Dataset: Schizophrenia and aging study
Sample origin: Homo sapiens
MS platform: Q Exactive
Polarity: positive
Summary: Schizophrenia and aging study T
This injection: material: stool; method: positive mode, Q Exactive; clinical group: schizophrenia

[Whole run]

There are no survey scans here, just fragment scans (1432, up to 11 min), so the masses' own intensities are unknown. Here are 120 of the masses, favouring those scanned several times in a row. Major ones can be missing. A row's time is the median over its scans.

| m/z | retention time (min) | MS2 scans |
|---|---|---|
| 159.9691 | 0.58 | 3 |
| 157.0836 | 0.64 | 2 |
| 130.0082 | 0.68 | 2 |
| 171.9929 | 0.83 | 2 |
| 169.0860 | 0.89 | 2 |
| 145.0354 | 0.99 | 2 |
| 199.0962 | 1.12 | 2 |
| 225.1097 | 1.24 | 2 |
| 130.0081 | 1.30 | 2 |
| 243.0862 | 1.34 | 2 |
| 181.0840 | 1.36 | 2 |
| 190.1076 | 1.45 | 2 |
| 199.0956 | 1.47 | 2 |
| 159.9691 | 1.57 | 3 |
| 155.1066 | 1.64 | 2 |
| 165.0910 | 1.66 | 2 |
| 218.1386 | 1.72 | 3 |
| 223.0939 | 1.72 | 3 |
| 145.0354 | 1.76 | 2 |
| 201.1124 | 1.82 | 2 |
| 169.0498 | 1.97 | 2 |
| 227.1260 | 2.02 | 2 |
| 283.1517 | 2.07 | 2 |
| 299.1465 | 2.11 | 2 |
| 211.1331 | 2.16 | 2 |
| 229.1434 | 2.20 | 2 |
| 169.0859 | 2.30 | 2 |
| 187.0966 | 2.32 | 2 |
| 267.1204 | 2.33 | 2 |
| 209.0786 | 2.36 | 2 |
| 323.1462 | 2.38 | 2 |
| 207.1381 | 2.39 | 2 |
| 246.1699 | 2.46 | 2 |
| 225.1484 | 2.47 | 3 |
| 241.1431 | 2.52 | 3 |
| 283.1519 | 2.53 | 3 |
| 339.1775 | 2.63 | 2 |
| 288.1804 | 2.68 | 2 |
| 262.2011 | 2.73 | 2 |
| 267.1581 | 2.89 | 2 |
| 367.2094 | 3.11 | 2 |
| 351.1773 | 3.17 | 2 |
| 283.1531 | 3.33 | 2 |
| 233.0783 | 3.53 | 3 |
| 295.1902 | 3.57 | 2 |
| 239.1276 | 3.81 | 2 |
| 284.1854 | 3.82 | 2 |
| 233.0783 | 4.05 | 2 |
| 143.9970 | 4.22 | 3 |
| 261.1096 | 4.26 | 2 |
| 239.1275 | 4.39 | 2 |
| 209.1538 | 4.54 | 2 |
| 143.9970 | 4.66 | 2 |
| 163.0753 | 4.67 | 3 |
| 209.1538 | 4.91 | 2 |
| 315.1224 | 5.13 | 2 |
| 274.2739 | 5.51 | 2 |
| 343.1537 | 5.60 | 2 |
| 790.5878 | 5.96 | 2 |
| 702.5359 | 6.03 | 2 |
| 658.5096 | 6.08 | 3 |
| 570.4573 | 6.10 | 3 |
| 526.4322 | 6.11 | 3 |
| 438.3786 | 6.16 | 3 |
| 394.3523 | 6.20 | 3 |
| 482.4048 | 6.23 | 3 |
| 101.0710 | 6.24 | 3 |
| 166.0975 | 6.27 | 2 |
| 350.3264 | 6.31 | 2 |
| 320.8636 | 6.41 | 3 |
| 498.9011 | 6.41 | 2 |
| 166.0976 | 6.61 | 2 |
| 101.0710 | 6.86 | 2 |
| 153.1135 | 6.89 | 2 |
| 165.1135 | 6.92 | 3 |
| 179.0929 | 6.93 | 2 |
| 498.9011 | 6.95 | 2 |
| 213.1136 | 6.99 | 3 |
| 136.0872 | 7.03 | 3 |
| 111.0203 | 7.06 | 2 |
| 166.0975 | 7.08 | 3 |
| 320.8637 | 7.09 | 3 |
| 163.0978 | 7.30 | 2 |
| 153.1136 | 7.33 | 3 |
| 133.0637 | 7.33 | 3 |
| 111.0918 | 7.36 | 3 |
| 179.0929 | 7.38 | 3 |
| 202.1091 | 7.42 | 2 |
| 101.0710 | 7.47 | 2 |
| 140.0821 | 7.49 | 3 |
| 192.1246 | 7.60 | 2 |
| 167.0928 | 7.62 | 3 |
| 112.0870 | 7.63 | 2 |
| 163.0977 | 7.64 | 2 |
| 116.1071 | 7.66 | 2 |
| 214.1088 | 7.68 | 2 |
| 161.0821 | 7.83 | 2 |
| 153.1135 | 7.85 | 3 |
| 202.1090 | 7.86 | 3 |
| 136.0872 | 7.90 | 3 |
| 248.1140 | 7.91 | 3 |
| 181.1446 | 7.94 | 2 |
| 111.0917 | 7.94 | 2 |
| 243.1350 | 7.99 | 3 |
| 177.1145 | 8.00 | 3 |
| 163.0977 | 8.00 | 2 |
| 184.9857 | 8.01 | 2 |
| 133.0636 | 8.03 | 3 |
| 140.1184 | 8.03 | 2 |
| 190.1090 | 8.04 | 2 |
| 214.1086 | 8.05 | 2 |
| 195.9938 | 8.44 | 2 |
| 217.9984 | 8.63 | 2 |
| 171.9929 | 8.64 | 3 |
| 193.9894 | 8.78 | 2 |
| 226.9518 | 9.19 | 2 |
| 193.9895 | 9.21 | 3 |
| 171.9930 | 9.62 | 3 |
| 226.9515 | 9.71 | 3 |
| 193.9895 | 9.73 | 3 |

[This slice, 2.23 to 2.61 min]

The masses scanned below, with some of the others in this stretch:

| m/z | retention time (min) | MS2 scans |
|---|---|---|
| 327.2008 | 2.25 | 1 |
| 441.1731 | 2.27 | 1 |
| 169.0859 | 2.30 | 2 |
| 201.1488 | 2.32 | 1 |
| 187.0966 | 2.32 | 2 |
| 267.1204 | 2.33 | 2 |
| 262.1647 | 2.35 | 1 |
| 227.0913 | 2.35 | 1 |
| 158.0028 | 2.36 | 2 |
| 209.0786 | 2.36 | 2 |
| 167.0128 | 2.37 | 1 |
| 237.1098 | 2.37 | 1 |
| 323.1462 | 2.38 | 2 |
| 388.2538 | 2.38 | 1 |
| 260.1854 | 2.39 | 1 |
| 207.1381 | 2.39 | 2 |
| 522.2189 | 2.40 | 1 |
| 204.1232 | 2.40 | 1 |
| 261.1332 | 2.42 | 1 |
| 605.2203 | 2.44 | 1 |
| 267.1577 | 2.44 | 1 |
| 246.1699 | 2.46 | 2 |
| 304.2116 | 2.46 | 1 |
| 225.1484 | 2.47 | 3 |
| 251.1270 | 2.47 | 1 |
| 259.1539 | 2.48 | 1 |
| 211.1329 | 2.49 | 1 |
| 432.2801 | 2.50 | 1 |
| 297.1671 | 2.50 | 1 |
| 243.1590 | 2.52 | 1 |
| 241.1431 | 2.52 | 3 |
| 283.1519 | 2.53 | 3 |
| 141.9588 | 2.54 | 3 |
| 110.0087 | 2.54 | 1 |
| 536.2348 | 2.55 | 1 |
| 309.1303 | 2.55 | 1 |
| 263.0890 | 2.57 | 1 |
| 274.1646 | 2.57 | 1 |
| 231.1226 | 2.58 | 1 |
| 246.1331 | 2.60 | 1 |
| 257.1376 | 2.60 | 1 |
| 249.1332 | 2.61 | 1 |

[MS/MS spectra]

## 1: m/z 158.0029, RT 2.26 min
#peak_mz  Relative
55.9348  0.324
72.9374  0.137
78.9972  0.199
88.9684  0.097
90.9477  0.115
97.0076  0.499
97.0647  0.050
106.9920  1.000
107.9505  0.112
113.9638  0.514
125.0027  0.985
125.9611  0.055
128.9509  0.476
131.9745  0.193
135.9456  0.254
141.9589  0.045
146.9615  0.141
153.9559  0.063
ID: Likely iron adduct ion: FeC5H10O2+. A better scan would help confirm this. Confidence 0.95.

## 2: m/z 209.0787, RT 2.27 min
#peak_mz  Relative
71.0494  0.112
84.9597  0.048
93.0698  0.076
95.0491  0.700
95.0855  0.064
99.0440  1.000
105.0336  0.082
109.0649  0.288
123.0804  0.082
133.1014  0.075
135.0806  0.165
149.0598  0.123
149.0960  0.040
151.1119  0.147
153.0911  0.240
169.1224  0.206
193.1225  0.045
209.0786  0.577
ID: Fragments with one fitting formula: 153.0911 C9H13O2+, 123.0804 C8H11O+, 109.0649 C7H9O+, 99.0440 C5H7O2+, 95.0855 C7H11+, 95.0491 C6H7O+, 93.0698 C7H9+, 71.0494 C4H7O+.

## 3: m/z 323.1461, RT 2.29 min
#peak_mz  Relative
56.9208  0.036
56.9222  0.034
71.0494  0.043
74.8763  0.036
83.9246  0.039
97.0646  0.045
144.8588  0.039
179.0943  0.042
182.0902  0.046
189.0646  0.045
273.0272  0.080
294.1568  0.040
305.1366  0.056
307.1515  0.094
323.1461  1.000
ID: Tentative composition C15H24NaO6+.

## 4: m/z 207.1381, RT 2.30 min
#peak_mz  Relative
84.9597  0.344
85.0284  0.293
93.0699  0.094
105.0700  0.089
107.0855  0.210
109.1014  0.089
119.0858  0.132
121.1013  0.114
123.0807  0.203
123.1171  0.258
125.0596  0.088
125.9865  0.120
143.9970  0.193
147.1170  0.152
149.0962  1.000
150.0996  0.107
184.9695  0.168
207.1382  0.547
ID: C13H19O2+; most likely C13H18O2 as [M+H]+. No structure assigned. Confidence 0.85.
Fragment ions: 207.1382 precursor; 149.0962 C10H13O+; 147.1170 C11H15+; 125.0596 C7H9O2+; 123.1171 C9H15+; 123.0807 C8H11O+; 121.1013 C9H13+; 119.0858 C9H11+; 109.1014 C8H13+; 107.0855 C8H11+; 105.0700 C8H9+; 93.0699 C7H9+; 85.0284 C4H5O2+

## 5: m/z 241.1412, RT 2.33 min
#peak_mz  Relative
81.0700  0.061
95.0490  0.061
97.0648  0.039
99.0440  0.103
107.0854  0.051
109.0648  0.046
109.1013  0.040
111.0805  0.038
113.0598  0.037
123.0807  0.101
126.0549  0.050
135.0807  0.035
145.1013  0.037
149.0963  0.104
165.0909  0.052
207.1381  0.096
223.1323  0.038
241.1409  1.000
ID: No annotation.

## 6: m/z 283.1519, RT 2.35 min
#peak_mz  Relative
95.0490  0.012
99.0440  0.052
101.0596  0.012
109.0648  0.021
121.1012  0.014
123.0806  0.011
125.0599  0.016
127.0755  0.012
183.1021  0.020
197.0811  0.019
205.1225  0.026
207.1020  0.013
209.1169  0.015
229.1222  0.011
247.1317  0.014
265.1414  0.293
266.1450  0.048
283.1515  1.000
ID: C13H24NaO5+; most likely C13H24O5 as [M+Na]+. No structure assigned. Confidence 0.75.
Fragment ions: 283.1515 precursor; 265.1414 C13H22NaO4+; 209.1169 C12H17O3+; 205.1225 C13H17O2+; 183.1021 C10H15O3+; 127.0755 C7H11O2+; 125.0599 C7H9O2+; 121.1012 C9H13+; 109.0648 C7H9O+; 99.0440 C5H7O2+; 95.0490 C6H7O+

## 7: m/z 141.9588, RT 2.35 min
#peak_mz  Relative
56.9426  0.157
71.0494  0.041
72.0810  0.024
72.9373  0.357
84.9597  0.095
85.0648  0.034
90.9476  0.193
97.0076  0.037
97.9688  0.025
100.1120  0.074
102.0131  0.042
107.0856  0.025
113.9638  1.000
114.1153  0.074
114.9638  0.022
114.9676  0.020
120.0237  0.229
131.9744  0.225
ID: Reads as inorganic or metal-containing ion. Confidence 0.80.

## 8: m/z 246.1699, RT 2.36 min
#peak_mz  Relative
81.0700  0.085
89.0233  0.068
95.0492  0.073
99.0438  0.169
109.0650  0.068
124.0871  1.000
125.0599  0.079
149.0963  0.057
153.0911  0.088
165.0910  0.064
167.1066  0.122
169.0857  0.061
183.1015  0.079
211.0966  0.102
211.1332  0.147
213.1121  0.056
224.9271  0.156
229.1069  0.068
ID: Tentative composition C12H24NO4+.

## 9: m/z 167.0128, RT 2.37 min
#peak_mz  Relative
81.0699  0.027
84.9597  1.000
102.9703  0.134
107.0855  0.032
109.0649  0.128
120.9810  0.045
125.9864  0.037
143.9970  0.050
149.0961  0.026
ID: Reads as inorganic or metal-containing ion. Confidence 0.80.

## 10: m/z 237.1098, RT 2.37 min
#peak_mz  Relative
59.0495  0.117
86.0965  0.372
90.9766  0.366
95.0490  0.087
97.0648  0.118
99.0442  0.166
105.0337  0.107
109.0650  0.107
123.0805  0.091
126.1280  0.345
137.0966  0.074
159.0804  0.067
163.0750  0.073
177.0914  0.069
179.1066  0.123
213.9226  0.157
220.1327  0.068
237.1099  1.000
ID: Fragments with one fitting formula: 137.0966 C9H13O+, 123.0805 C8H11O+, 109.0650 C7H9O+, 99.0442 C5H7O2+, 97.0648 C6H9O+, 95.0490 C6H7O+, 86.0965 C5H12N+, 59.0495 C3H7O+. Commonly read as 86.0965 (leucine or isoleucine immonium), though other structures fit.

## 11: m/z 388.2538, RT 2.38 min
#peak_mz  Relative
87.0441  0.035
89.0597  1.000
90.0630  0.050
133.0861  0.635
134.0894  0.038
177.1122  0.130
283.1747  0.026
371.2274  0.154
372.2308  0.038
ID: [M+NH4]+ of C16H34O9, probably Octaethylene glycol, OCCOCCOCCOCCOCCOCCOCCOCCO. Confidence 0.90. Class: Organooxygen compounds.
Ranked candidates for C16H34O9 [M+NH4]+: Octaethylene glycol, OCCOCCOCCOCCOCCOCCOCCOCCO: 0.90; something else: 0.10
Fragment ions: 371.2274 C16H35O9+; 177.1122 C8H17O4+; 133.0861 C6H13O3+; 89.0597 C4H9O2+

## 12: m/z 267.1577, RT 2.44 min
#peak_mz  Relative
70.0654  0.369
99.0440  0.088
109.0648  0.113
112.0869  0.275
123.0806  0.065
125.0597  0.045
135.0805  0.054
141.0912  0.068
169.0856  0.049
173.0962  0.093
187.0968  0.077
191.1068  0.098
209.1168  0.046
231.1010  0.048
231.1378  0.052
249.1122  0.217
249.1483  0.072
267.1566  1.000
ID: Precursor loses H2O to 249.1483, 2 H2O to 231.1378. Fragments with one fitting formula: 141.0912 C8H13O2+, 135.0805 C9H11O+, 125.0597 C7H9O2+, 123.0806 C8H11O+, 112.0869 C5H10N3+, 109.0648 C7H9O+, 99.0440 C5H7O2+, 70.0654 C4H8N+. Commonly read as 70.0654 (proline immonium), though other structures fit.

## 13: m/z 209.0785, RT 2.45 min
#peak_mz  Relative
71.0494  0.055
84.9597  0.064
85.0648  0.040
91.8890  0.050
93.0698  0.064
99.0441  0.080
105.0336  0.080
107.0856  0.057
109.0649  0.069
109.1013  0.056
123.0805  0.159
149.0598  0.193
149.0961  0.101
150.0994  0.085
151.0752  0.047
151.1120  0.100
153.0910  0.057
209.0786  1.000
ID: C9H14NaO4+; most likely C9H14O4 as [M+Na]+. No structure assigned. Another ion of the same compound would help confirm this. Confidence 0.79.
Fragment ions: 209.0786 precursor; 151.0752 C9H11O2+; 149.0598 C9H9O2+; 123.0805 C8H11O+; 109.0649 C7H9O+; 107.0856 C8H11+; 105.0336 C7H5O+; 99.0441 C5H7O2+; 93.0698 C7H9+; 85.0648 C5H9O+; 71.0494 C4H7O+

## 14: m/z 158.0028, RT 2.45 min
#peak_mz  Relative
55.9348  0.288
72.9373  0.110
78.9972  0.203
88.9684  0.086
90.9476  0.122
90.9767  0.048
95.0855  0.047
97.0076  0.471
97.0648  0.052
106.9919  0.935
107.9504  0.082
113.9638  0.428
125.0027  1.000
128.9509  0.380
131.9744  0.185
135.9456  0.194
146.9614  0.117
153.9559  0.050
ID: Likely iron adduct ion: FeC5H10O2+. A better scan would help confirm this. Confidence 0.95.

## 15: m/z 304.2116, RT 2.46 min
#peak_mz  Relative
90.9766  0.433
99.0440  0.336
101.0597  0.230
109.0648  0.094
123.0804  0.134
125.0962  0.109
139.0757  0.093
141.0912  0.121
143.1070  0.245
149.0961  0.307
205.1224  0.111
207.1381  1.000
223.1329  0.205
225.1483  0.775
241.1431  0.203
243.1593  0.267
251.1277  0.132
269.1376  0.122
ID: C15H30NO5+; most likely C15H26O5 as [M+NH4]+. No structure assigned. A better scan would help confirm this. Confidence 0.76.
Fragment ions: 243.1593 C13H23O4+; 241.1431 C13H21O4+; 225.1483 C13H21O3+; 223.1329 C13H19O3+; 207.1381 C13H19O2+; 205.1224 C13H17O2+; 149.0961 C10H13O+; 143.1070 C8H15O2+; 141.0912 C8H13O2+; 139.0757 C8H11O2+; 125.0962 C8H13O+; 123.0804 C8H11O+; 109.0648 C7H9O+; 101.0597 C5H9O2+; 99.0440 C5H7O2+

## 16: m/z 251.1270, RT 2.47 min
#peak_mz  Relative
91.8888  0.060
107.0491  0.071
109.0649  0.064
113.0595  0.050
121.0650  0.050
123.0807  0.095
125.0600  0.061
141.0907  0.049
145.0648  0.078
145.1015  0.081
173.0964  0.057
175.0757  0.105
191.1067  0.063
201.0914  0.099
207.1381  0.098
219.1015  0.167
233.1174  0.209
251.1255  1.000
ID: Precursor loses H2O to 233.1174, CH4O to 219.1015, CO2 to 207.1381, C2H4O2 to 191.1067. Ranked ion formulas (unconfirmed): C14H19O4+, score 0.89. The first would be C14H18O4 as [M+H]+. Under C14H19O4+: fragment formulas: 233.1174 C14H17O3+, 219.1015 C13H15O3+, 207.1381 C13H19O2+, 201.0914 C13H13O2+, 191.1067 C12H15O2+, 175.0757 C11H11O2+, 173.0964 C12H13O+, 145.1015 C11H13+, 145.0648 C10H9O+, 141.0907 C8H13O2+, 125.0600 C7H9O2+, 123.0807 C8H11O+, 121.0650 C8H9O+, 113.0595 C6H9O2+, 109.0649 C7H9O+, 107.0491 C7H7O+.

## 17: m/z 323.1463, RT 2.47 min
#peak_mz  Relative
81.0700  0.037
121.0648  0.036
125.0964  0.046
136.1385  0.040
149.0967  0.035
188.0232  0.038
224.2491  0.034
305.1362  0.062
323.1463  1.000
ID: Tentative composition C15H24NaO6+. Confidence 0.69.
Fragment ions: 323.1463 precursor; 305.1362 C15H22NaO5+; 149.0967 C10H13O+; 125.0964 C8H13O+; 121.0648 C8H9O+; 81.0700 C6H9+

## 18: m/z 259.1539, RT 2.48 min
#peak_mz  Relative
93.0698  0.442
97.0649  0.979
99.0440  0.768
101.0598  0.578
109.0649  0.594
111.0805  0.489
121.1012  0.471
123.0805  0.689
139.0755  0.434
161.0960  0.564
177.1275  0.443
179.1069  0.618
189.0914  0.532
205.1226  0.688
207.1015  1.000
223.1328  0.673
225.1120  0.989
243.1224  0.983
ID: C13H23O5+; most likely C13H22O5 as [M+H]+. No structure assigned. Confidence 0.78.
Fragment ions: 243.1224 C12H19O5+; 225.1120 C12H17O4+; 223.1328 C13H19O3+; 207.1015 C12H15O3+; 205.1226 C13H17O2+; 189.0914 C12H13O2+; 179.1069 C11H15O2+; 177.1275 C12H17O+; 161.0960 C11H13O+; 139.0755 C8H11O2+; 123.0805 C8H11O+; 121.1012 C9H13+; 111.0805 C7H11O+; 109.0649 C7H9O+; 101.0598 C5H9O2+; 99.0440 C5H7O2+; 97.0649 C6H9O+; 93.0698 C7H9+

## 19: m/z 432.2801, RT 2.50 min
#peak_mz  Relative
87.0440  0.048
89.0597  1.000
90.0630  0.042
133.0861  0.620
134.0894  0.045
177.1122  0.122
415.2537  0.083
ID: [M+NH4]+ of C18H38O10, probably Nonaethylene glycol, OCCOCCOCCOCCOCCOCCOCCOCCOCCO. Confidence 0.88. Class: Organooxygen compounds.
Ranked candidates for C18H38O10 [M+NH4]+: Nonaethylene glycol, OCCOCCOCCOCCOCCOCCOCCOCCOCCO: 0.88; something else: 0.12
Fragment ions: 415.2537 C18H39O10+; 177.1122 C8H17O4+; 133.0861 C6H13O3+; 89.0597 C4H9O2+; 87.0440 C4H7O2+

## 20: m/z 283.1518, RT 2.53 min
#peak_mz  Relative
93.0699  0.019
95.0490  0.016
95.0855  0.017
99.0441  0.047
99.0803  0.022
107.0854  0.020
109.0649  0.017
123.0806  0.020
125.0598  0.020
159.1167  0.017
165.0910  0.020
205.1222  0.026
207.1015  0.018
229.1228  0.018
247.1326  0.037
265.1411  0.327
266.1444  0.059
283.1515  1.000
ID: C13H24NaO5+; most likely C13H24O5 as [M+Na]+. No structure assigned. A better scan would help confirm this. Confidence 0.78.
Fragment ions: 283.1515 precursor; 265.1411 C13H22NaO4+; 205.1222 C13H17O2+; 165.0910 C10H13O2+; 159.1167 C12H15+; 125.0598 C7H9O2+; 123.0806 C8H11O+; 109.0649 C7H9O+; 107.0854 C8H11+; 99.0803 C6H11O+; 99.0441 C5H7O2+; 95.0855 C7H11+; 95.0490 C6H7O+; 93.0699 C7H9+

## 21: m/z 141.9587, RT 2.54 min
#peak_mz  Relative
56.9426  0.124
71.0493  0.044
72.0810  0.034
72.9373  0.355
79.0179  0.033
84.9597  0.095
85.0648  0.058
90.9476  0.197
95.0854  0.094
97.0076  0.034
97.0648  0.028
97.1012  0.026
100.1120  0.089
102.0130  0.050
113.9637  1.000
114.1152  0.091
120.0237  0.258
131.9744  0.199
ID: Reads as inorganic or metal-containing ion. Confidence 0.80.

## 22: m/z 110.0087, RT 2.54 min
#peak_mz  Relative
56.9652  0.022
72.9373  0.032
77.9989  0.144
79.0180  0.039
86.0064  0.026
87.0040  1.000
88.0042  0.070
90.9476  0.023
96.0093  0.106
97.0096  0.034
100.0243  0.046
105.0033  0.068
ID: Likely magnesium adduct ion: MgC3H4NO2+. Confidence 0.94.

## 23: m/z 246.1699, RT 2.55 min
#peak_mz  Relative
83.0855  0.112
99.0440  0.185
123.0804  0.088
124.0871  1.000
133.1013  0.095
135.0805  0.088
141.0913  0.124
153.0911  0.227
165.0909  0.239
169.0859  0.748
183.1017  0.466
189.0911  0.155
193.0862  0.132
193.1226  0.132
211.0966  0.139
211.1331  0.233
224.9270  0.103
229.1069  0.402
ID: The ion is C12H24NO4+. Confidence 0.95.
Fragment ions: 211.1331 C12H19O3+; 193.1226 C12H17O2+; 183.1017 C10H15O3+; 169.0859 C9H13O3+; 165.0909 C10H13O2+; 153.0911 C9H13O2+; 141.0913 C8H13O2+; 135.0805 C9H11O+; 133.1013 C10H13+; 123.0804 C8H11O+; 99.0440 C5H7O2+; 83.0855 C6H11+

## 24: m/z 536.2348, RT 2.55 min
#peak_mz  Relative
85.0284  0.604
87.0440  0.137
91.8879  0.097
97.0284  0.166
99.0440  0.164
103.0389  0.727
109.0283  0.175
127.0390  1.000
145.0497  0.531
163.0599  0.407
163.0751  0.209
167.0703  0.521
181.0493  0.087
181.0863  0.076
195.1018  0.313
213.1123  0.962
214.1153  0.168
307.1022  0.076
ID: C23H38NO13+; most likely C23H34O13 as [M+NH4]+. No structure assigned. Confidence 0.91.
Fragment ions: 307.1022 C12H19O9+; 213.1123 C11H17O4+; 195.1018 C11H15O3+; 181.0863 C10H13O3+; 181.0493 C9H9O4+; 167.0703 C9H11O3+; 163.0751 C10H11O2+; 163.0599 C6H11O5+; 145.0497 C6H9O4+; 127.0390 C6H7O3+; 109.0283 C6H5O2+; 103.0389 C4H7O3+; 99.0440 C5H7O2+; 97.0284 C5H5O2+; 87.0440 C4H7O2+; 85.0284 C4H5O2+

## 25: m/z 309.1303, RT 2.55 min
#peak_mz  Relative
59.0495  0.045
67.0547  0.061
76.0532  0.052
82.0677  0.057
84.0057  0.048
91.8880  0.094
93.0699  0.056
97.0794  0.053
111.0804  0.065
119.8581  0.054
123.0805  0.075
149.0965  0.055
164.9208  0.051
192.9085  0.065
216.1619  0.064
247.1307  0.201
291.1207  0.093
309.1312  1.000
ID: Tentative composition C14H22NaO6+. A better scan would help confirm this. Confidence 0.78.
Fragment ions: 309.1312 precursor; 291.1207 C14H20NaO5+; 247.1307 C13H20NaO3+; 149.0965 C10H13O+; 123.0805 C8H11O+; 111.0804 C7H11O+; 93.0699 C7H9+; 67.0547 C5H7+; 59.0495 C3H7O+

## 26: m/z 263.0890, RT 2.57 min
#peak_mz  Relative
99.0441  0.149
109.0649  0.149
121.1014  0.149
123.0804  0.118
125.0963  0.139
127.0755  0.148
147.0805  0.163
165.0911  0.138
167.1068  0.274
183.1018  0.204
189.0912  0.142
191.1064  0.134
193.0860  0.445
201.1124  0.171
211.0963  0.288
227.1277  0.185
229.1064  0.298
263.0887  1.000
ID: C12H16NaO5+; most likely C12H16O5 as [M+Na]+. No structure assigned. Confidence 0.75.
Fragment ions: 263.0887 precursor; 211.0963 C11H15O4+; 193.0860 C11H13O3+; 189.0912 C12H13O2+; 183.1018 C10H15O3+; 167.1068 C10H15O2+; 165.0911 C10H13O2+; 147.0805 C10H11O+; 127.0755 C7H11O2+; 125.0963 C8H13O+; 123.0804 C8H11O+; 121.1014 C9H13+; 109.0649 C7H9O+; 99.0441 C5H7O2+

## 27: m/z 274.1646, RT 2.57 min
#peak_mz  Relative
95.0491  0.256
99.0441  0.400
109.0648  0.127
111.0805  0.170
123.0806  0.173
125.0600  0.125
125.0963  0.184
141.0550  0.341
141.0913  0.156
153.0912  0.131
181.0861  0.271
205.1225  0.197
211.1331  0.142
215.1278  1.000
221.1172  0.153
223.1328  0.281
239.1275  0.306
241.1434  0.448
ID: The ion is C13H24NO5+. Confidence 0.97.
Fragment ions: 239.1275 C13H19O4+; 221.1172 C13H17O3+; 215.1278 C11H19O4+; 211.1331 C12H19O3+; 181.0861 C10H13O3+; 153.0912 C9H13O2+; 141.0913 C8H13O2+; 141.0550 C7H9O3+; 125.0963 C8H13O+; 125.0600 C7H9O2+; 123.0806 C8H11O+; 111.0805 C7H11O+; 109.0648 C7H9O+; 99.0441 C5H7O2+; 95.0491 C6H7O+

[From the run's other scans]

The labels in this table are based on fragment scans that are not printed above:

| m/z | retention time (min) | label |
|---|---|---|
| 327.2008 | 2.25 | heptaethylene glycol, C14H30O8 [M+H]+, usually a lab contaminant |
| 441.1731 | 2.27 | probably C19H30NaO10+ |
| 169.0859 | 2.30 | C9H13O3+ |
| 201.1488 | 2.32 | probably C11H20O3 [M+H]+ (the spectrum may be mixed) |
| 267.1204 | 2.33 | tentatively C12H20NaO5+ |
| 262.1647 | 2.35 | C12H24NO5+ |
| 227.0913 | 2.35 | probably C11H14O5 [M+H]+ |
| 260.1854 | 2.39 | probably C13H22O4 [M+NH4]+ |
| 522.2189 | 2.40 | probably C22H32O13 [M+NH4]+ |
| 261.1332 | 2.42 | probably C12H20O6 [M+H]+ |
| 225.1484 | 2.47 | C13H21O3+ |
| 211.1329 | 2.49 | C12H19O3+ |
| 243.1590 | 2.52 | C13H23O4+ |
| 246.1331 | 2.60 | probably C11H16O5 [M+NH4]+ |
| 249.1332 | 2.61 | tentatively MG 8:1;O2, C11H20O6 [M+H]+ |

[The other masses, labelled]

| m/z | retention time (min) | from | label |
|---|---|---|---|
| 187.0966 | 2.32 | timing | probably [M+H]+ of the molecule that gives 209.0786 (C9H14O4) |
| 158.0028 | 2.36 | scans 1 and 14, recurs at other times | probably an iron adduct ion (perhaps background, or a peak's tail) |
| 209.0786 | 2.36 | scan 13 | probably C9H14O4 [M+Na]+ |
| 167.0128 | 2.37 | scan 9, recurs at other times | probably an inorganic or metal-containing ion (perhaps background, or a peak's tail) |
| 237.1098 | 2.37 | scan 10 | unassigned |
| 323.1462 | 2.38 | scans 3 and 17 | tentatively C15H24NaO6+ |
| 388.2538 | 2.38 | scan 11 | likely Octaethylene glycol, C16H34O9 [M+NH4]+, usually a lab contaminant |
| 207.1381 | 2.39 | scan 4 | probably C13H18O2 [M+H]+ |
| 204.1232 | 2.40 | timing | probably [M+NH4]+ of the molecule that gives 209.0786 (C9H14O4) |
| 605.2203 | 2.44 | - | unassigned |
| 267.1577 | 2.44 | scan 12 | unassigned |
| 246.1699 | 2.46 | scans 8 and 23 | tentatively C12H24NO4+ |
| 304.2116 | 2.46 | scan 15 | probably C15H26O5 [M+NH4]+ |
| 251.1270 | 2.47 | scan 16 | unassigned |
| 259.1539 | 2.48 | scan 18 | probably C13H22O5 [M+H]+ |
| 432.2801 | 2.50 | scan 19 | likely Nonaethylene glycol, C18H38O10 [M+NH4]+, usually a lab contaminant |
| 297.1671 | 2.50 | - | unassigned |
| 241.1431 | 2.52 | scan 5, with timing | probably [M+H-H2O]+ of the molecule that gives 259.1539 (C13H22O5) |
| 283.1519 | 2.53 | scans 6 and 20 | probably C13H24O5 [M+Na]+ |
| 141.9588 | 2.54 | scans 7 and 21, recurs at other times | probably an inorganic or metal-containing ion (perhaps background, or a peak's tail) |
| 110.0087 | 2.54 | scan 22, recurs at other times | probably a magnesium adduct ion (perhaps background, or a peak's tail) |
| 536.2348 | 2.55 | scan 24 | probably C23H34O13 [M+NH4]+ |
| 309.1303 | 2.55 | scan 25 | tentatively C14H22NaO6+ |
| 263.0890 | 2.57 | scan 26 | probably C12H16O5 [M+Na]+ |
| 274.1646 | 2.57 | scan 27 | C13H24NO5+ |
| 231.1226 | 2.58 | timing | probably [M+H-H2O]+ of the molecule that gives 249.1332 (tentatively MG 8:1;O2) |
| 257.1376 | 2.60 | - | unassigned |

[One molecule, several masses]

- At 2.36 min, 3 masses probably come from one molecule, C9H14O4: 209.0786 [M+Na]+, 187.0966 [M+H]+ and 204.1232 [M+NH4]+.
- At 2.48 min, 2 masses probably come from one molecule, C13H22O5: 259.1539 [M+H]+ and 241.1431 [M+H-H2O]+.
- At 2.61 min, 2 masses probably come from one molecule, tentatively MG 8:1;O2 (C11H20O6): 249.1332 [M+H]+ and 231.1226 [M+H-H2O]+.